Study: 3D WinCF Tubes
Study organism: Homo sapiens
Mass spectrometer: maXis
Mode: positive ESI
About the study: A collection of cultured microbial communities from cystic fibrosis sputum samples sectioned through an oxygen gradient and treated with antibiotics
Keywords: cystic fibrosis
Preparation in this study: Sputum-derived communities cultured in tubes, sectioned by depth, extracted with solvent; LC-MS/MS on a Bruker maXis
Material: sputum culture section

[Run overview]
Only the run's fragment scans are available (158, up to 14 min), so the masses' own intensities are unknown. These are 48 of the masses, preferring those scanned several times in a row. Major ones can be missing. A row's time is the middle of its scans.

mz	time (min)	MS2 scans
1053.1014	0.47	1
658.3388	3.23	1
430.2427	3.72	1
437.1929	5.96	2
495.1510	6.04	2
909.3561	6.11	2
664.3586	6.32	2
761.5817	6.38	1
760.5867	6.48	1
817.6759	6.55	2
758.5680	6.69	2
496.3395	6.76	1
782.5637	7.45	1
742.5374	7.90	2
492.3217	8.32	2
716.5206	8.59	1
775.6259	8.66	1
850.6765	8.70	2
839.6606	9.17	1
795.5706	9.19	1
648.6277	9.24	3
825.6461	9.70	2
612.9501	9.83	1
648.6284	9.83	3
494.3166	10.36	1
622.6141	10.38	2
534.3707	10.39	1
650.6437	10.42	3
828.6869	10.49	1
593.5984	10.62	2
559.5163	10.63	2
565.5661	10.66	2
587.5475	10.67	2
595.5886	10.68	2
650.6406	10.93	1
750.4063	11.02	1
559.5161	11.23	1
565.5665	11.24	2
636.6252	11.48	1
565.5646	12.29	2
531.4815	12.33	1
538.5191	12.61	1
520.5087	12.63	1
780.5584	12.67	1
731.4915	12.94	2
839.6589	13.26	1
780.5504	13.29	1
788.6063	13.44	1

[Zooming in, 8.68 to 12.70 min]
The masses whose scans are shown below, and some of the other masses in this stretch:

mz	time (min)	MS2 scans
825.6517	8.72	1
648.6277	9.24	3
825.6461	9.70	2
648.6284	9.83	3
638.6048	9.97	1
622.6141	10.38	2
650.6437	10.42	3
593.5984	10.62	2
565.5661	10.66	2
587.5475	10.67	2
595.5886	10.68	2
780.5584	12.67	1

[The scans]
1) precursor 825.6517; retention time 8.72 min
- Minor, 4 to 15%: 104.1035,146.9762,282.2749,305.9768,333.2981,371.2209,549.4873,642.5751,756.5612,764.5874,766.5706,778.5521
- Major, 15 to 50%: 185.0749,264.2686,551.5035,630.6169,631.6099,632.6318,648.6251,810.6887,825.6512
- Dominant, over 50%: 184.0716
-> Best ion formula, uncertain: C47H90N2O7P+. This scan alone may not settle the call.
Peak formulas, by exact mass: 264.2686: C18H34N+ | 333.2981: C19H41O4+ | 630.6169: C42H80NO2+ loss of C5H10NO5P | 632.6318: C42H82NO2+ loss of C5H8NO5P | 648.6251: C42H82NO3+ loss of C5H8NO4P | 764.5874: C45H83NO6P+ loss of C2H7NO | 766.5706: C44H81NO7P+ loss of C3H9N | 825.6512: C47H90N2O7P+ (precursor)

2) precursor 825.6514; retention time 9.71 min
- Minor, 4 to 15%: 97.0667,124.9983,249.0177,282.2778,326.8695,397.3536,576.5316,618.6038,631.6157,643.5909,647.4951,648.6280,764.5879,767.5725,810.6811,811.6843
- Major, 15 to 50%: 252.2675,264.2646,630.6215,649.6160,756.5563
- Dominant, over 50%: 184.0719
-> Best ion formula, uncertain: C47H90N2O7P+. This scan alone may not settle the call.
Peak formulas, by exact mass: 252.2675: C17H34N+ | 282.2778: C18H36NO+ | 576.5316: C37H70NO3+ | 648.6280: C42H82NO3+ loss of C5H8NO4P | 764.5879: C45H83NO6P+ loss of C2H7NO | 767.5725: C43H80N2O7P+ loss of C4H10

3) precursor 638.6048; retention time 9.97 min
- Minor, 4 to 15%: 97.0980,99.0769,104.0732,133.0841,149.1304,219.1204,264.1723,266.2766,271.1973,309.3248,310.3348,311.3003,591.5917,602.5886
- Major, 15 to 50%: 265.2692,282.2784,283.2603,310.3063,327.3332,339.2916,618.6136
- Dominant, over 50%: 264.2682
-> Best ion formula, uncertain: C40H80NO4+. Some main peaks are unassigned, so the spectrum may be mixed.

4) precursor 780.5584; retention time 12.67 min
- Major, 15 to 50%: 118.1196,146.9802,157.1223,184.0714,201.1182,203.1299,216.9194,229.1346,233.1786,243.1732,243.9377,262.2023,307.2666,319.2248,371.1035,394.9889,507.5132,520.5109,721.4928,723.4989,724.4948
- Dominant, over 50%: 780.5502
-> Tentatively the lipid PC 34:2 (C42H80NO8P, [M+Na]+). This scan alone may not settle the call.
Peak formulas, by exact mass: 146.9802: C2H5NaO4P+ | 157.1223: C9H17O2+ | 262.2023: C13H28NO4+ | 507.5132: C34H67O2+ | 780.5502: C42H80NNaO8P+ (precursor)

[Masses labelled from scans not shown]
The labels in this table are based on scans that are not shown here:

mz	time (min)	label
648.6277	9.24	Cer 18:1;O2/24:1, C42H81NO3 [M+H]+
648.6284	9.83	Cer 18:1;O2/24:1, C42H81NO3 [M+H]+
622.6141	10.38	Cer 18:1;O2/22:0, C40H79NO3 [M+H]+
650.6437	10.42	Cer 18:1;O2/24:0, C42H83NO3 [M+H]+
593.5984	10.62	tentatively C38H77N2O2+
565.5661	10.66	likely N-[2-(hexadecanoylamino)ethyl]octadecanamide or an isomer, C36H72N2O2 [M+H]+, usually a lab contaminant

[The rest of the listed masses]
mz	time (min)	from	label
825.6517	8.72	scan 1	tentatively C47H90N2O7P+
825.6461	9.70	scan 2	tentatively C47H90N2O7P+
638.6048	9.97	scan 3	tentatively C40H80NO4+ (the spectrum may be mixed)
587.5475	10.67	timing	probably [M+Na]+ of the molecule that gives 565.5661 (likely N-[2-(hexadecanoylamino)ethyl]octadecanamide or an isomer), usually a lab contaminant
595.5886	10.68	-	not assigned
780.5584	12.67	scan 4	tentatively PC 34:2, C42H80NO8P [M+Na]+

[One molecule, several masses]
- At 10.66 min, 2 masses probably come from one molecule, likely N-[2-(hexadecanoylamino)ethyl]octadecanamide or an isomer (C36H72N2O2), usually a lab contaminant: 565.5661 [M+H]+ and 587.5475 [M+Na]+.